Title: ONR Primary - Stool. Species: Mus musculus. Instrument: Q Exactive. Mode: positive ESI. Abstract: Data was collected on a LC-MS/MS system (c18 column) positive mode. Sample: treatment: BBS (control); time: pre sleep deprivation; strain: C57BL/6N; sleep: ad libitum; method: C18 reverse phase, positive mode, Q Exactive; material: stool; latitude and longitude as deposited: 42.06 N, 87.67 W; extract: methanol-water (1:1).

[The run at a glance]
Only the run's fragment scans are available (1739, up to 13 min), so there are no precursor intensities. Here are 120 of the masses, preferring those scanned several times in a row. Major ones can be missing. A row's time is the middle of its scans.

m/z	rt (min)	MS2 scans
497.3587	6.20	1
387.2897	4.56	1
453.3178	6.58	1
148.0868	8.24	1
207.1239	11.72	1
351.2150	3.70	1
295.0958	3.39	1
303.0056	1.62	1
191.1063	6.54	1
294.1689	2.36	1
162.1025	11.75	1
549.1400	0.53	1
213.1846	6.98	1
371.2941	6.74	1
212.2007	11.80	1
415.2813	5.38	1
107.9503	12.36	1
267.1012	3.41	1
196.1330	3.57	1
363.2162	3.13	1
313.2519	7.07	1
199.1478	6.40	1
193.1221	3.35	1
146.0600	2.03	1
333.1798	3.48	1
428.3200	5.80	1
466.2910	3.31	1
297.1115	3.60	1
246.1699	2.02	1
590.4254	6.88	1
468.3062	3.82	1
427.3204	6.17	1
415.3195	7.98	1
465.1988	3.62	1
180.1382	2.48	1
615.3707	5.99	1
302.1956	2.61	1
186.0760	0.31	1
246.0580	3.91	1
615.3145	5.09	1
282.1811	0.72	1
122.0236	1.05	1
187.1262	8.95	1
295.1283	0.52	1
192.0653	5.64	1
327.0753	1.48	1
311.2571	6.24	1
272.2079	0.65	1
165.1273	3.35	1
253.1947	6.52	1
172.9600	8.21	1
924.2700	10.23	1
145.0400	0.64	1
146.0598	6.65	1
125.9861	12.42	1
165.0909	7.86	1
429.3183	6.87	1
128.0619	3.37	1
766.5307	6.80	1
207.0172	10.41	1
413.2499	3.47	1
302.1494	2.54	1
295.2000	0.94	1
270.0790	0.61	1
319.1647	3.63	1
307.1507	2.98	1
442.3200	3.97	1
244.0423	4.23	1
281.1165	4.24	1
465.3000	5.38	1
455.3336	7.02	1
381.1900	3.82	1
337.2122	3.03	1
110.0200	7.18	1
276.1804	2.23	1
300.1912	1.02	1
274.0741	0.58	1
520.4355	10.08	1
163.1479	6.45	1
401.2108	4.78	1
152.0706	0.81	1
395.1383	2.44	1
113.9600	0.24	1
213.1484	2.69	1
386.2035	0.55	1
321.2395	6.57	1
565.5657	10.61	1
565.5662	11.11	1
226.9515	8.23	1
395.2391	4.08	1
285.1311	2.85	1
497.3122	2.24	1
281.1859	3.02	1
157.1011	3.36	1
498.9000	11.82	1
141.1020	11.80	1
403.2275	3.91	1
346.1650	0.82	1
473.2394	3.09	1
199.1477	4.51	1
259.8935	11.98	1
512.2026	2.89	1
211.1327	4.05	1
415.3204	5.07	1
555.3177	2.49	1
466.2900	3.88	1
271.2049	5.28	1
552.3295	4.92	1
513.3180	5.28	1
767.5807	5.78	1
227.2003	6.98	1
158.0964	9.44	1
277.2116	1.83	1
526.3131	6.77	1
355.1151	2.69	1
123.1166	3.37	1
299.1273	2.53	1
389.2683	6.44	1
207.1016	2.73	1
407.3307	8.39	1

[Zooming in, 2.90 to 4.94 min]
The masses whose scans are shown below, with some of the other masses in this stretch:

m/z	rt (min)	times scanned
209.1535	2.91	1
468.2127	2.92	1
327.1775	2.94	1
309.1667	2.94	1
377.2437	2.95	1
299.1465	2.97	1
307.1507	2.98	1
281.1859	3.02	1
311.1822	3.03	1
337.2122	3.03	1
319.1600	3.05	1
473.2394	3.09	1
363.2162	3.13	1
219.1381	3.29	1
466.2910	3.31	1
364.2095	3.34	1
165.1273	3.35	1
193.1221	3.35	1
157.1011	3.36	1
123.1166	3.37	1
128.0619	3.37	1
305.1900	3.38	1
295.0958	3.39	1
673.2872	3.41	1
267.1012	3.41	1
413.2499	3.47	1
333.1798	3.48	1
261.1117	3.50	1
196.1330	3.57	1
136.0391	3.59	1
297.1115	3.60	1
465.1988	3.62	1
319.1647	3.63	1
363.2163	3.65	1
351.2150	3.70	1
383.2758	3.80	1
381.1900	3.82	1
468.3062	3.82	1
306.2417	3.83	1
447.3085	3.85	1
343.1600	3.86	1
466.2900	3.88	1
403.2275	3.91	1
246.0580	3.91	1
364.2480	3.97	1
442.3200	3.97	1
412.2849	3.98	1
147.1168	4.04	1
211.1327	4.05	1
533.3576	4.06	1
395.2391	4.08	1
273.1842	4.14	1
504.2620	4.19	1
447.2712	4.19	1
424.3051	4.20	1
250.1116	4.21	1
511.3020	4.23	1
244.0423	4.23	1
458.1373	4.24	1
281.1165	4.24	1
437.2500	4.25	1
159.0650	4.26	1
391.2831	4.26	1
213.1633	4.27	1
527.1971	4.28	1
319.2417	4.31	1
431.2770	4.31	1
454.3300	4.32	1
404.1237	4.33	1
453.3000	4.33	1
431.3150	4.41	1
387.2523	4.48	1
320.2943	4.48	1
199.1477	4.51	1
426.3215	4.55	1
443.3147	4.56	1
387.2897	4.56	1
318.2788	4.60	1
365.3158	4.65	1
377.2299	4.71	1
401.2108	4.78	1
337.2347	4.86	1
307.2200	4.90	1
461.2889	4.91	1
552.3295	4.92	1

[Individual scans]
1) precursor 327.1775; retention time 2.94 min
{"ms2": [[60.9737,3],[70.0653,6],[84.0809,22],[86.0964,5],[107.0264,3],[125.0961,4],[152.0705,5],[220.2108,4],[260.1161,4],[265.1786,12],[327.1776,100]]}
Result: Fragments with one fitting formula: 152.0705 C8H10NO2+, 125.0961 C8H13O+, 86.0964 C5H12N+, 84.0809 C5H10N+, 70.0653 C4H8N+. Often a marker: 86.0964 (leucine or isoleucine immonium), 84.0809 (lysine or pipecolate immonium), 70.0653 (proline immonium); isomers are possible.

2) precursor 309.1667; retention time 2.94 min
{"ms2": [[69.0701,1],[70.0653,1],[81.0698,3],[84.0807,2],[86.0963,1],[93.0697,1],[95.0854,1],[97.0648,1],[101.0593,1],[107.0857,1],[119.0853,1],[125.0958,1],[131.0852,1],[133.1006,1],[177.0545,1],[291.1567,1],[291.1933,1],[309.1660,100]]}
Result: Mass differences fit H2O to 291.1567. Fragments with one fitting formula: 133.1006 C10H13+, 131.0852 C10H11+, 119.0853 C9H11+, 107.0857 C8H11+, 97.0648 C6H9O+, 95.0854 C7H11+, 93.0697 C7H9+, 86.0963 C5H12N+, 84.0807 C5H10N+, 81.0698 C6H9+, 70.0653 C4H8N+, 69.0701 C5H9+. Often a marker: 86.0963 (leucine or isoleucine immonium), 84.0807 (lysine or pipecolate immonium), 70.0653 (proline immonium); isomers are possible.

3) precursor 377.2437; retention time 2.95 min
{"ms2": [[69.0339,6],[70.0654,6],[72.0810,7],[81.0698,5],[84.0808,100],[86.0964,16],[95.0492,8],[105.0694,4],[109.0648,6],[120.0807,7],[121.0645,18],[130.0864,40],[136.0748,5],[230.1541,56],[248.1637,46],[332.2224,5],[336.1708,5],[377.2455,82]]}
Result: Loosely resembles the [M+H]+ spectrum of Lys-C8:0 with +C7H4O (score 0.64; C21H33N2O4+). Candidate ion formulas, none certain: C21H33N2O4+ 0.43. Fragments with one fitting formula: 130.0864 C6H12NO2+, 121.0645 C8H9O+, 120.0807 C8H10N+, 109.0648 C7H9O+, 95.0492 C6H7O+, 86.0964 C5H12N+, 84.0808 C5H10N+, 81.0698 C6H9+, 72.0810 C4H10N+, 70.0654 C4H8N+, 69.0339 C4H5O+. Often a marker: 86.0964 (leucine or isoleucine immonium), 84.0808 (lysine or pipecolate immonium); isomers are possible.

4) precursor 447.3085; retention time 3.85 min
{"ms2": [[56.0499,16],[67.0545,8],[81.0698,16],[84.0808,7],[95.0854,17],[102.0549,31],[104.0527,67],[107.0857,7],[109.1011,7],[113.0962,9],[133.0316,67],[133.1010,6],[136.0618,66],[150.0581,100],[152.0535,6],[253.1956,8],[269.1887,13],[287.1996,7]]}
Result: Fragments with one fitting formula: 136.0618 C5H6N5+, 133.1010 C10H13+, 113.0962 C7H13O+, 109.1011 C8H13+, 107.0857 C8H11+, 102.0549 C4H8NO2+, 95.0854 C7H11+, 84.0808 C5H10N+, 81.0698 C6H9+, 67.0545 C5H7+, 56.0499 C3H6N+. Often a marker: 136.0618 (protonated adenine); isomers are possible.

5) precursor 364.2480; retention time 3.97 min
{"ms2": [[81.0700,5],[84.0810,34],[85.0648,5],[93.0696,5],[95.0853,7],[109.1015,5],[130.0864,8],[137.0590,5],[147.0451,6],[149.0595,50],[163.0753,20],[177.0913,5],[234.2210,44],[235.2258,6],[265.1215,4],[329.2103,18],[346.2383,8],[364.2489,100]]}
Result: Best ion formula, uncertain: C21H34NO4+. Confidence 0.59.
Assigned peaks:
  364.2489: precursor
  346.2383: C21H32NO3+ (loss of H2O)
  329.2103: C21H29O3+ (loss of H2O + NH3)
  234.2210: C16H28N+ (loss of C5H6O4)
  177.0913: C11H13O2+ (loss of C10H21NO2)
  163.0753: C10H11O2+
  149.0595: C9H9O2+
  137.0590: C8H9O2+
  130.0864: C6H12NO2+
  109.1015: C8H13+
  95.0853: C7H11+
  93.0696: C7H9+
  85.0648: C5H9O+
  84.0810: C5H10N+
  81.0700: C6H9+

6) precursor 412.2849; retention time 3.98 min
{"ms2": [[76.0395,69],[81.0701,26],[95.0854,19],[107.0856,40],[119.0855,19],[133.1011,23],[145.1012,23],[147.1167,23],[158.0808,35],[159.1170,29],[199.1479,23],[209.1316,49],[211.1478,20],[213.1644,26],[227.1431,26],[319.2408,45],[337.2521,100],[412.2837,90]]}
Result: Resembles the [M+H-2H2O]+ spectrum of glycodeoxycholic acid (CC(CCC(=O)NCC(=O)O)C1CCC2C3CCC4CC(O)CCC4(C)C3CC(O)C12C, m/z 414.3003); the precursor differs by -H2. Ion formula C26H38NO3+. The link is tentative.
Assigned peaks:
  412.2837: precursor
  337.2521: C24H33O+ (loss of C2H5NO2)
  319.2408: C24H31+ (loss of C2H7NO3)
  227.1431: C16H19O+ (loss of C10H19NO2)
  213.1644: C16H21+ (loss of C10H17NO3)
  211.1478: C16H19+
  209.1316: C16H17+
  199.1479: C15H19+
  159.1170: C12H15+
  158.0808: C7H12NO3+
  147.1167: C11H15+
  145.1012: C11H13+
  133.1011: C10H13+
  119.0855: C9H11+
  107.0856: C8H11+
  95.0854: C7H11+
  81.0701: C6H9+
  76.0395: C2H6NO2+

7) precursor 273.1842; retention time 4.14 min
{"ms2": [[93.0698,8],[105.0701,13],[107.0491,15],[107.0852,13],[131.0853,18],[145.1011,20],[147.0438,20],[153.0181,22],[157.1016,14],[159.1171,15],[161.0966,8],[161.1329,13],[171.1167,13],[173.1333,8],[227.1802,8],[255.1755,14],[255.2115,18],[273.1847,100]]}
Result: Ion formula C18H25O2+; adduct and structure open. Confidence 1.00.
Assigned peaks:
  273.1847: precursor
  227.1802: C17H23+ (loss of CH2O2)
  173.1333: C13H17+ (loss of C5H8O2)
  171.1167: C13H15+ (loss of C5H10O2)
  161.1329: C12H17+ (loss of C6H8O2)
  161.0966: C11H13O+ (loss of C7H12O)
  159.1171: C12H15+ (loss of C6H10O2)
  157.1016: C12H13+ (loss of C6H12O2)
  147.0438: C9H7O2+ (loss of C9H18)
  145.1011: C11H13+ (loss of C7H12O2)
  131.0853: C10H11+ (loss of C8H14O2)
  107.0852: C8H11+ (loss of C10H14O2)
  107.0491: C7H7O+ (loss of C11H18O)
  105.0701: C8H9+ (loss of C10H16O2)
  93.0698: C7H9+ (loss of C11H16O2)

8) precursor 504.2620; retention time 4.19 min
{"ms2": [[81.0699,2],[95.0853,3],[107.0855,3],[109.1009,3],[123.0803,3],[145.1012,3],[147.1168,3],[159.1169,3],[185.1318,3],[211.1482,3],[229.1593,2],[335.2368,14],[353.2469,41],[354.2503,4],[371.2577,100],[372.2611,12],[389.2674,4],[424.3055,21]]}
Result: Best ion formula, uncertain: C24H42NO8S+. Some main peaks are unassigned, so the spectrum may be mixed.

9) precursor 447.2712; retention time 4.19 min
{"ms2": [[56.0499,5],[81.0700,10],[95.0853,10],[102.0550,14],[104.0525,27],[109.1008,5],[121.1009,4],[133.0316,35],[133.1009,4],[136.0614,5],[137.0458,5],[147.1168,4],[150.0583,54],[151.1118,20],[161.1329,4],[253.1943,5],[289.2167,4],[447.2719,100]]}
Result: Ion C24H40NaO6+, likely [M+Na]+ of C24H40O6; structure open.

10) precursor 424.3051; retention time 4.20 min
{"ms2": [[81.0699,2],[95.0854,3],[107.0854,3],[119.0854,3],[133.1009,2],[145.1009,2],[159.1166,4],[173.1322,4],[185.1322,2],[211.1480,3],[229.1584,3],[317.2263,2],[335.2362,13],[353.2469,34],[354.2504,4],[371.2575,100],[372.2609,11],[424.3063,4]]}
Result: [M+NH4]+ of C24H38O5; probably 3-Dehydrocholic acid, CC(CCC(=O)O)C1CCC2C3C(O)CC4CC(=O)CCC4(C)C3CC(O)C12C or a near isomer. Confidence 0.88. Likely class: Steroids and steroid derivatives.
Assigned peaks:
  424.3063: precursor
  371.2575: C24H35O3+ (loss of 2 H2O + NH3)
  353.2469: C24H33O2+
  335.2362: C24H31O+
  173.1322: C13H17+
  159.1166: C12H15+
Chance of each structure for C24H38O5 [M+NH4]+:
  3-Dehydrocholic acid, CC(CCC(=O)O)C1CCC2C3C(O)CC4CC(=O)CCC4(C)C3CC(O)C12C 39%
  other 61%

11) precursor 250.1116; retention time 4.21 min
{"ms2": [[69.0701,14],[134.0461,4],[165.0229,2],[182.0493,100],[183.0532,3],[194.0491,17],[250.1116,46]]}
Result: [M+H]+ of C11H15N5S; best candidate, uncertain: N-(3-methylbut-2-enyl)-2-methylsulfanyl-7H-purin-6-amine, CSc1nc(NCC=C(C)C)c2[nH]cnc2n1. Confidence 0.62.
Assigned peaks:
  250.1116: precursor
  194.0491: C7H8N5S+ (loss of C4H8)
  182.0493: C6H8N5S+ (loss of C5H8)
  134.0461: C5H4N5+ (loss of C6H12S)
  69.0701: C5H9+ (loss of C6H7N5S)
Chance of each structure for C11H15N5S [M+H]+:
  N-(3-methylbut-2-enyl)-2-methylsulfanyl-7H-purin-6-amine, CSc1nc(NCC=C(C)C)c2[nH]cnc2n1 62%
  other 38%

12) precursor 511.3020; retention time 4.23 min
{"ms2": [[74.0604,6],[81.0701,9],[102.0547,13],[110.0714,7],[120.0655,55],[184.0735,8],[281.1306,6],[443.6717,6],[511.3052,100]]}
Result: Best ion formula, uncertain: C29H44NaO6+. This ion alone may not settle the call.

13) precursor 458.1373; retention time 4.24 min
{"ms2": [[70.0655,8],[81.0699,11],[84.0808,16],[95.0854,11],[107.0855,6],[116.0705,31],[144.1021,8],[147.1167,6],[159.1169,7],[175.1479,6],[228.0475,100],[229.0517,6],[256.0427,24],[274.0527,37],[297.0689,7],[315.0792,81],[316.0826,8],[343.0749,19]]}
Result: Candidate ion formulas, none certain: C22H24N3O6S+ 0.70. Top candidate: [M+H]+ of C22H23N3O6S. If C22H24N3O6S+: fragment formulas: 343.0749 C17H15N2O4S+, 315.0792 C16H15N2O3S+, 297.0689 C16H13N2O2S+, 274.0527 C14H12NO3S+, 256.0427 C14H10NO2S+, 228.0475 C13H10NOS+, 175.1479 C13H19+, 159.1169 C12H15+, 147.1167 C11H15+, 144.1021 C7H14NO2+, 116.0705 C5H10NO2+, 107.0855 C8H11+, 95.0854 C7H11+, 84.0808 C5H10N+, 81.0699 C6H9+, 70.0655 C4H8N+.

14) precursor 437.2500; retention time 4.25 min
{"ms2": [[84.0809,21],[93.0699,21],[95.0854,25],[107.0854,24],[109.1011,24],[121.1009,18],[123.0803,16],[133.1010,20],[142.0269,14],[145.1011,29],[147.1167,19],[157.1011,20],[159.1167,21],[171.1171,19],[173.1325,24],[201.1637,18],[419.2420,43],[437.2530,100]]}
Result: Fragments with one fitting formula: 173.1325 C13H17+, 171.1171 C13H15+, 159.1167 C12H15+, 157.1011 C12H13+, 147.1167 C11H15+, 145.1011 C11H13+, 133.1010 C10H13+, 123.0803 C8H11O+, 121.1009 C9H13+, 109.1011 C8H13+, 107.0854 C8H11+, 95.0854 C7H11+, 93.0699 C7H9+, 84.0809 C5H10N+. Often a marker: 84.0809 (lysine or pipecolate immonium); isomers are possible.

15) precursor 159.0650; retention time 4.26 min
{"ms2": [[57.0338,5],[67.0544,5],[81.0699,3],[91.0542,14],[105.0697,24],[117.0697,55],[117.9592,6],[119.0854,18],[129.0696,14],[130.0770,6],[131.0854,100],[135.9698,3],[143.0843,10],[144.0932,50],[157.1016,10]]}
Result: Best ion formula, uncertain: C7H11O4+. This scan alone may not settle the call.

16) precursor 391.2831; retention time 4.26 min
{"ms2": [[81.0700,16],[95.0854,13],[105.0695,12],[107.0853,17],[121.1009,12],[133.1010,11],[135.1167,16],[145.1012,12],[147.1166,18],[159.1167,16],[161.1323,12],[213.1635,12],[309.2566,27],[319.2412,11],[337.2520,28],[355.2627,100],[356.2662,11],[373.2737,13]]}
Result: Ion C24H39O4+, likely [M+H]+ of C24H38O4; structure open. Confidence 0.91.
Assigned peaks:
  373.2737: C24H37O3+ (loss of H2O)
  355.2627: C24H35O2+ (loss of 2 H2O)
  337.2520: C24H33O+ (loss of 3 H2O)
  319.2412: C24H31+
  309.2566: C23H33+
  213.1635: C16H21+ (loss of C8H18O4)
  161.1323: C12H17+
  159.1167: C12H15+
  147.1166: C11H15+
  145.1012: C11H13+
  135.1167: C10H15+
  133.1010: C10H13+
  121.1009: C9H13+
  107.0853: C8H11+
  105.0695: C8H9+
  95.0854: C7H11+
  81.0700: C6H9+

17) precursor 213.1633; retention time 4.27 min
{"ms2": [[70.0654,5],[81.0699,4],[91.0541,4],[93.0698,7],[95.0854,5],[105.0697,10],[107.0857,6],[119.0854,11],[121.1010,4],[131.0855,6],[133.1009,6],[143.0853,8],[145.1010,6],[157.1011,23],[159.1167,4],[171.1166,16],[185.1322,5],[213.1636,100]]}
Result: Mass differences fit C2H4 to 185.1322, C3H6 to 171.1166, C4H8 to 157.1011, C5H8 to 145.1010. Fragments with one fitting formula: 171.1166 C13H15+, 159.1167 C12H15+, 157.1011 C12H13+, 145.1010 C11H13+, 143.0853 C11H11+, 133.1009 C10H13+, 131.0855 C10H11+, 121.1010 C9H13+, 119.0854 C9H11+, 107.0857 C8H11+, 105.0697 C8H9+, 95.0854 C7H11+, 93.0698 C7H9+, 91.0541 C7H7+, 81.0699 C6H9+. Often a marker: 91.0541 (benzyl or tropylium); isomers are possible.

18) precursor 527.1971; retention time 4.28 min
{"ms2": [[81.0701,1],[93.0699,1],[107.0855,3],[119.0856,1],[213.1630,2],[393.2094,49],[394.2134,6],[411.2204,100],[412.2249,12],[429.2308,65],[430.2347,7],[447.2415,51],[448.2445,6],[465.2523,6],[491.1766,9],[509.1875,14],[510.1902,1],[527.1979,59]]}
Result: Candidate ion formulas, none certain: C31H31N2O4S+ 0.09. Mass differences fit H2O to 509.1875, SO3 to 447.2415.

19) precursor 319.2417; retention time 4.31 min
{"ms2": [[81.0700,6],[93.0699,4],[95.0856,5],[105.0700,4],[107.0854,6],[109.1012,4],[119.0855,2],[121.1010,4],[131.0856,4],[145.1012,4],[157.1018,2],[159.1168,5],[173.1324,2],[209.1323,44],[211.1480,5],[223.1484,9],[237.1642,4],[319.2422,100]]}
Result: Best ion formula, uncertain: C24H31+. This scan alone may not settle the call. Confidence 0.68.
Assigned peaks:
  319.2422: precursor
  237.1642: C18H21+ (loss of C6H10)
  223.1484: C17H19+ (loss of C7H12)
  211.1480: C16H19+ (loss of C8H12)
  209.1323: C16H17+ (loss of C8H14)
  173.1324: C13H17+ (loss of C11H14)
  159.1168: C12H15+ (loss of C12H16)
  157.1018: C12H13+ (loss of C12H18)
  145.1012: C11H13+ (loss of C13H18)
  131.0856: C10H11+ (loss of C14H20)
  121.1010: C9H13+ (loss of C15H18)
  119.0855: C9H11+
  109.1012: C8H13+
  107.0854: C8H11+
  105.0700: C8H9+
  95.0856: C7H11+
  93.0699: C7H9+
  81.0700: C6H9+

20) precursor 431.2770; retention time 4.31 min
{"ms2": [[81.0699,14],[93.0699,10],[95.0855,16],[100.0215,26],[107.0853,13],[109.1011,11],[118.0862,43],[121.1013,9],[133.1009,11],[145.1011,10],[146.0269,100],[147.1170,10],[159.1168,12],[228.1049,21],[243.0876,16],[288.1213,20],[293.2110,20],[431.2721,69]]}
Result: Fragments with one fitting formula: 159.1168 C12H15+, 147.1170 C11H15+, 145.1011 C11H13+, 133.1009 C10H13+, 121.1013 C9H13+, 118.0862 C5H12NO2+, 109.1011 C8H13+, 107.0853 C8H11+, 95.0855 C7H11+, 93.0699 C7H9+, 81.0699 C6H9+.

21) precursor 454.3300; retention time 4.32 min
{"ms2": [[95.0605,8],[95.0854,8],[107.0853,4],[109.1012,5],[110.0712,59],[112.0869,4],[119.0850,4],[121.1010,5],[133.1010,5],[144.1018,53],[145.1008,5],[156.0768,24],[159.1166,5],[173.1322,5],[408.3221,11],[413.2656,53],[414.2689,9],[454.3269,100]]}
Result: Fragments with one fitting formula: 173.1322 C13H17+, 159.1166 C12H15+, 156.0768 C6H10N3O2+, 145.1008 C11H13+, 144.1018 C7H14NO2+, 133.1010 C10H13+, 121.1010 C9H13+, 119.0850 C9H11+, 112.0869 C5H10N3+, 110.0712 C5H8N3+, 109.1012 C8H13+, 107.0853 C8H11+, 95.0854 C7H11+, 95.0605 C5H7N2+. Often a marker: 110.0712 (histidine immonium); isomers are possible.

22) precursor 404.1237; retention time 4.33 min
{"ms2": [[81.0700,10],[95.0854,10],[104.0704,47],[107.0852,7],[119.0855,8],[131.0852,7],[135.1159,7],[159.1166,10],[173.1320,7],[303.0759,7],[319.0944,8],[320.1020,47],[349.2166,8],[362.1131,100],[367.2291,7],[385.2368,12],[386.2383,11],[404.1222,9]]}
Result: Candidate ion formulas, none certain: C22H18N3O5+ 0.45. Mass differences fit C2H2O to 362.1131. Fragments with one fitting formula: 173.1320 C13H17+, 159.1166 C12H15+, 131.0852 C10H11+, 119.0855 C9H11+, 107.0852 C8H11+, 104.0704 C4H10NO2+, 95.0854 C7H11+, 81.0700 C6H9+.

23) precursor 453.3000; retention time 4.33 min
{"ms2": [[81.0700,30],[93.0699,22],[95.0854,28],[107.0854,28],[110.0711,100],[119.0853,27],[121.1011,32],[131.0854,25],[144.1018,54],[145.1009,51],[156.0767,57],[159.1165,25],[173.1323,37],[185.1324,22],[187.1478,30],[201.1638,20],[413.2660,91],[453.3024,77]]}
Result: Fragments with one fitting formula: 173.1323 C13H17+, 159.1165 C12H15+, 156.0767 C6H10N3O2+, 145.1009 C11H13+, 144.1018 C7H14NO2+, 131.0854 C10H11+, 121.1011 C9H13+, 119.0853 C9H11+, 110.0711 C5H8N3+, 107.0854 C8H11+, 95.0854 C7H11+, 93.0699 C7H9+, 81.0700 C6H9+. Often a marker: 110.0711 (histidine immonium); isomers are possible.

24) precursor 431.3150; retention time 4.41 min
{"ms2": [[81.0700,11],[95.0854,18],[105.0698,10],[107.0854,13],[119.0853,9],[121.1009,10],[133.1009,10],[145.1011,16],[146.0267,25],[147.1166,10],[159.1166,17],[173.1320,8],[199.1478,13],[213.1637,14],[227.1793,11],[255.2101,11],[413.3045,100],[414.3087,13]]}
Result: C27H46O6, [M+H-2H2O]+, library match (level 2). SMILES CC(CCCC(CO)C(=O)O)C1CCC2C3C(O)CC4CC(O)CCC4(C)C3CC(O)C12C.
Assigned peaks:
  413.3045: C27H41O3+ (loss of H2O)
  255.2101: C19H27+ (loss of C8H16O4)
  227.1793: C17H23+
  213.1637: C16H21+
  199.1478: C15H19+
  173.1320: C13H17+
  159.1166: C12H15+
  147.1166: C11H15+
  145.1011: C11H13+
  133.1009: C10H13+
  121.1009: C9H13+
  119.0853: C9H11+
  107.0854: C8H11+
  105.0698: C8H9+
  95.0854: C7H11+

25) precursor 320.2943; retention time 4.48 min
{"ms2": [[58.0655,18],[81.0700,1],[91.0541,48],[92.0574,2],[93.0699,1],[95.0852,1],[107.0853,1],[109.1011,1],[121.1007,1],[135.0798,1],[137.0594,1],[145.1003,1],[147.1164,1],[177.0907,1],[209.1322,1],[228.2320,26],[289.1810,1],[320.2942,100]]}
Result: Ion C21H38NO+, likely [M]+ of C21H38NO; structure open. Confidence 0.92.
Assigned peaks:
  320.2942: precursor
  228.2320: C14H30NO+ (loss of C7H8)
  91.0541: C7H7+
  58.0655: C3H8N+
Chance of each structure for C21H38NO [M]+:
  benzyl-(12-hydroxydodecyl)-dimethylazanium, C[N+](C)(CCCCCCCCCCCCO)Cc1ccccc1 49%
  benzyl-(11-hydroxydodecyl)-dimethylazanium, CC(O)CCCCCCCCCC[N+](C)(C)Cc1ccccc1 8%
  benzyl-(2-hydroxydodecyl)-dimethylazanium, CCCCCCCCCCC(O)C[N+](C)(C)Cc1ccccc1 5%
  other 38%

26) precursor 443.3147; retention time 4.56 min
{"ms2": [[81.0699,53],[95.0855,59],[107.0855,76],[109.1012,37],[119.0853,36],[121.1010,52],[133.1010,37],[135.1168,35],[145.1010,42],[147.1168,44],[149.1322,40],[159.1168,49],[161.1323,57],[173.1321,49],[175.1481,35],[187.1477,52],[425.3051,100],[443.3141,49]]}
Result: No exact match. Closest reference: 9-acetyl-17-hydroxy-10,14-dimethyl-20-oxahexacyclo[11.9.0.0<2,10>.0<4,9>.0<14, 19>.0<19,21>]docosane, CC(=O)C12CCCCC1CC1C3CC4OC45CC(O)CCC5(C)C3CCC12C ([M+H]+ 387.2894), shifted by +56.0262 (+C3H4O). That gives C28H42O4 ([M+H]+). The formula is firmer than the structure.
Assigned peaks:
  443.3141: precursor
  425.3051: C28H41O3+ (loss of H2O)
  187.1477: C14H19+
  175.1481: C13H19+
  173.1321: C13H17+
  161.1323: C12H17+
  159.1168: C12H15+
  149.1322: C11H17+
  147.1168: C11H15+
  145.1010: C11H13+
  135.1168: C10H15+
  133.1010: C10H13+
  121.1010: C9H13+
  119.0853: C9H11+
  109.1012: C8H13+
  107.0855: C8H11+
  95.0855: C7H11+
  81.0699: C6H9+

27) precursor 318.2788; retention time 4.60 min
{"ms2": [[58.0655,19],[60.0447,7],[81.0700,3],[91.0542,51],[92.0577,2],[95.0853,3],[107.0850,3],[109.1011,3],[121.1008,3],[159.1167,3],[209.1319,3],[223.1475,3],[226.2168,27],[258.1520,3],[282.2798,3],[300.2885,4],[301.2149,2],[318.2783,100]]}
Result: Ion C21H36NO+, likely [M]+ of C21H36NO; structure open. Confidence 0.89.
Assigned peaks:
  318.2783: precursor
  226.2168: C14H28NO+ (loss of C7H8)
  159.1167: C12H15+ (loss of C9H21NO)
  121.1008: C9H13+ (loss of C12H23NO)
  109.1011: C8H13+
  107.0850: C8H11+
  95.0853: C7H11+
  91.0542: C7H7+
  81.0700: C6H9+
  60.0447: C2H6NO+
  58.0655: C3H8N+
Chance of each structure for C21H36NO [M]+:
  CC(=O)CCCCCCCCCC[N+](C)(C)Cc1ccccc1 (in silico) 23%
  other 77%

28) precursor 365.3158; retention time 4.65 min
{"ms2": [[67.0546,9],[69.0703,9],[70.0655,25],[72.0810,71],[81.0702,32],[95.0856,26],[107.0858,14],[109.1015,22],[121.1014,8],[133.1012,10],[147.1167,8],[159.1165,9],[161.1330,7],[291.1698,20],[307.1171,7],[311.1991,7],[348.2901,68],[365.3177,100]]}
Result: Ion formula C22H41N2O2+; adduct and structure open. Confidence 0.99.
Assigned peaks:
  365.3177: precursor
  348.2901: C22H38NO2+ (loss of NH3)
  161.1330: C12H17+
  159.1165: C12H15+
  147.1167: C11H15+
  133.1012: C10H13+
  121.1014: C9H13+
  109.1015: C8H13+
  107.0858: C8H11+
  95.0856: C7H11+
  81.0702: C6H9+
  72.0810: C4H10N+
  70.0655: C4H8N+
  69.0703: C5H9+
  67.0546: C5H7+

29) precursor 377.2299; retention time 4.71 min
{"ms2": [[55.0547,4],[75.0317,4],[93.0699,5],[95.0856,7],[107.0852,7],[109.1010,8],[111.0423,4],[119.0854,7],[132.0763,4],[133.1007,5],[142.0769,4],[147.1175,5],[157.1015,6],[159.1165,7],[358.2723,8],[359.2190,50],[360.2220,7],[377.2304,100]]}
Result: Ion C20H34NaO5+, likely [M+Na]+ of C20H34O5; structure open. Confidence 0.96.
Assigned peaks:
  377.2304: precursor
  359.2190: C20H32NaO4+ (loss of H2O)
  159.1165: C12H15+
  157.1015: C12H13+
  147.1175: C11H15+
  133.1007: C10H13+
  119.0854: C9H11+
  111.0423: C4H8NaO2+
  109.1010: C8H13+
  107.0852: C8H11+
  95.0856: C7H11+
  93.0699: C7H9+
  55.0547: C4H7+
Chance of each structure for C20H34O5 [M+Na]+:
  C=C1CC2OC(C3C(C(C)C)CC(O)C(C)(O)C23)C(C)(O)CCC1O 13%
  CC1C2CCC3C(O)C2(CC(O)C2(O)C1CC(O)C2(C)C)CC3(C)O 12%
  CC1(O)CC23CC1CCC2C(C)(O)C1CC(O)C(C)(C)C1(O)C(O)C3 6%
  CC1(O)CC23CC(O)C4(O)C(CCC4(C)C)C(C)(O)C2CCC1C3O 6%
  other 63%

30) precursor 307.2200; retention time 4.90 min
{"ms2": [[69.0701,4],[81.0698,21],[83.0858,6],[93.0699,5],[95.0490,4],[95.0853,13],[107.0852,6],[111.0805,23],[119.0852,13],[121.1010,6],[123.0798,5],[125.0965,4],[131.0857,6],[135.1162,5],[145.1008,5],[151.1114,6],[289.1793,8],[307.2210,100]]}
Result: Fragments with one fitting formula: 145.1008 C11H13+, 135.1162 C10H15+, 131.0857 C10H11+, 121.1010 C9H13+, 119.0852 C9H11+, 107.0852 C8H11+, 95.0853 C7H11+, 95.0490 C6H7O+, 93.0699 C7H9+, 83.0858 C6H11+, 81.0698 C6H9+, 69.0701 C5H9+.

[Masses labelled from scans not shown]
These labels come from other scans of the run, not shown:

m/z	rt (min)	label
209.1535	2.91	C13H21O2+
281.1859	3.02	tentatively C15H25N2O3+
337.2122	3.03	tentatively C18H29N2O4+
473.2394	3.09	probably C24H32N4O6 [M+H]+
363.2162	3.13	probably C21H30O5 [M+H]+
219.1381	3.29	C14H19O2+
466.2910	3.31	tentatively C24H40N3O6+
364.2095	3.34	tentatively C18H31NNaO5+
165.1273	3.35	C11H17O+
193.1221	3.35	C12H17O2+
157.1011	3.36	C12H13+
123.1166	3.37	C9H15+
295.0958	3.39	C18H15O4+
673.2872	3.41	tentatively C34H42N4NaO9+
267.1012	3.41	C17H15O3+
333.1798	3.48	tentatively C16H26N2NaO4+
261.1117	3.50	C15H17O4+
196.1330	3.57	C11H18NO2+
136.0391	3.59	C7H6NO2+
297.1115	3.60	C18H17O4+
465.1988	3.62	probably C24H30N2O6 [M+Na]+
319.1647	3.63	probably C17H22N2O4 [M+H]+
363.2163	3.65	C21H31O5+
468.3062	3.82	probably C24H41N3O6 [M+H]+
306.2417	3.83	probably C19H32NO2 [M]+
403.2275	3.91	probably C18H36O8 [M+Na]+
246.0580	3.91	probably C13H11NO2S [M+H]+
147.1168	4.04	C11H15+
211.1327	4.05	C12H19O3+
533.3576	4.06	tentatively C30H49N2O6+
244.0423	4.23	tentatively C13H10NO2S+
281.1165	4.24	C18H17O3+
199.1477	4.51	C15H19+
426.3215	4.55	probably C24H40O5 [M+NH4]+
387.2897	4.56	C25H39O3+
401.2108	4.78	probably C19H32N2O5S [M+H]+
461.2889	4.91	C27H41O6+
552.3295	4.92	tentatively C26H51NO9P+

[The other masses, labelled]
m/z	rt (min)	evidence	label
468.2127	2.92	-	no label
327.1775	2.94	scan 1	no label
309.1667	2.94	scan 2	no label
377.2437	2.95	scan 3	no label
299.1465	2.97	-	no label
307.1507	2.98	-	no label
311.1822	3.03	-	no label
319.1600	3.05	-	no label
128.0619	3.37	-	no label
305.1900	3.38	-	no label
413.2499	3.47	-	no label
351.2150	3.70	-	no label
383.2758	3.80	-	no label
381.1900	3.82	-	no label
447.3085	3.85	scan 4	no label
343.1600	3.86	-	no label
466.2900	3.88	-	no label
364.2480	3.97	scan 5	tentatively C21H34NO4+
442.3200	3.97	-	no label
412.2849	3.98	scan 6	C26H38NO3+
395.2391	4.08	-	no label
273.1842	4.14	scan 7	C18H25O2+
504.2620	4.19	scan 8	tentatively C24H42NO8S+ (the spectrum may be mixed)
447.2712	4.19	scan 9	probably C24H40O6 [M+Na]+
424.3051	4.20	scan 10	likely 3-Dehydrocholic acid or an isomer, C24H38O5 [M+NH4]+
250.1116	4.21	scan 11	tentatively N-(3-methylbut-2-enyl)-2-methylsulfanyl-7H-purin-6-amine, C11H15N5S [M+H]+
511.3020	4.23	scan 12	tentatively C29H44NaO6+
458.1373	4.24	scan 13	no label
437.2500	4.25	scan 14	no label
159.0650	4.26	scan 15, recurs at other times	tentatively C7H11O4+ (perhaps background, or a peak's tail)
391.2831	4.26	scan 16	probably C24H38O4 [M+H]+
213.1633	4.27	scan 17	no label
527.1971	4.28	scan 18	no label
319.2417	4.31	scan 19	tentatively C24H31+
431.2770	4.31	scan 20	no label
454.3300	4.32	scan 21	no label
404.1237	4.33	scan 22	no label
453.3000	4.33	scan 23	no label
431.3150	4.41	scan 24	putatively CC(CCCC(CO)C(=O)O)C1CCC2C3C(O)CC4CC(O)CCC4(C)C3CC(O)C12C, C27H46O6 [M+H-2H2O]+
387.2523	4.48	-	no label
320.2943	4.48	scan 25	probably C21H38NO [M]+
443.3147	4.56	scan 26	probably C28H42O4 [M+H]+
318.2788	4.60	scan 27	probably C21H36NO [M]+
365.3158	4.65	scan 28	C22H41N2O2+
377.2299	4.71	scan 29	probably C20H34O5 [M+Na]+
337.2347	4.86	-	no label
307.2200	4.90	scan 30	no label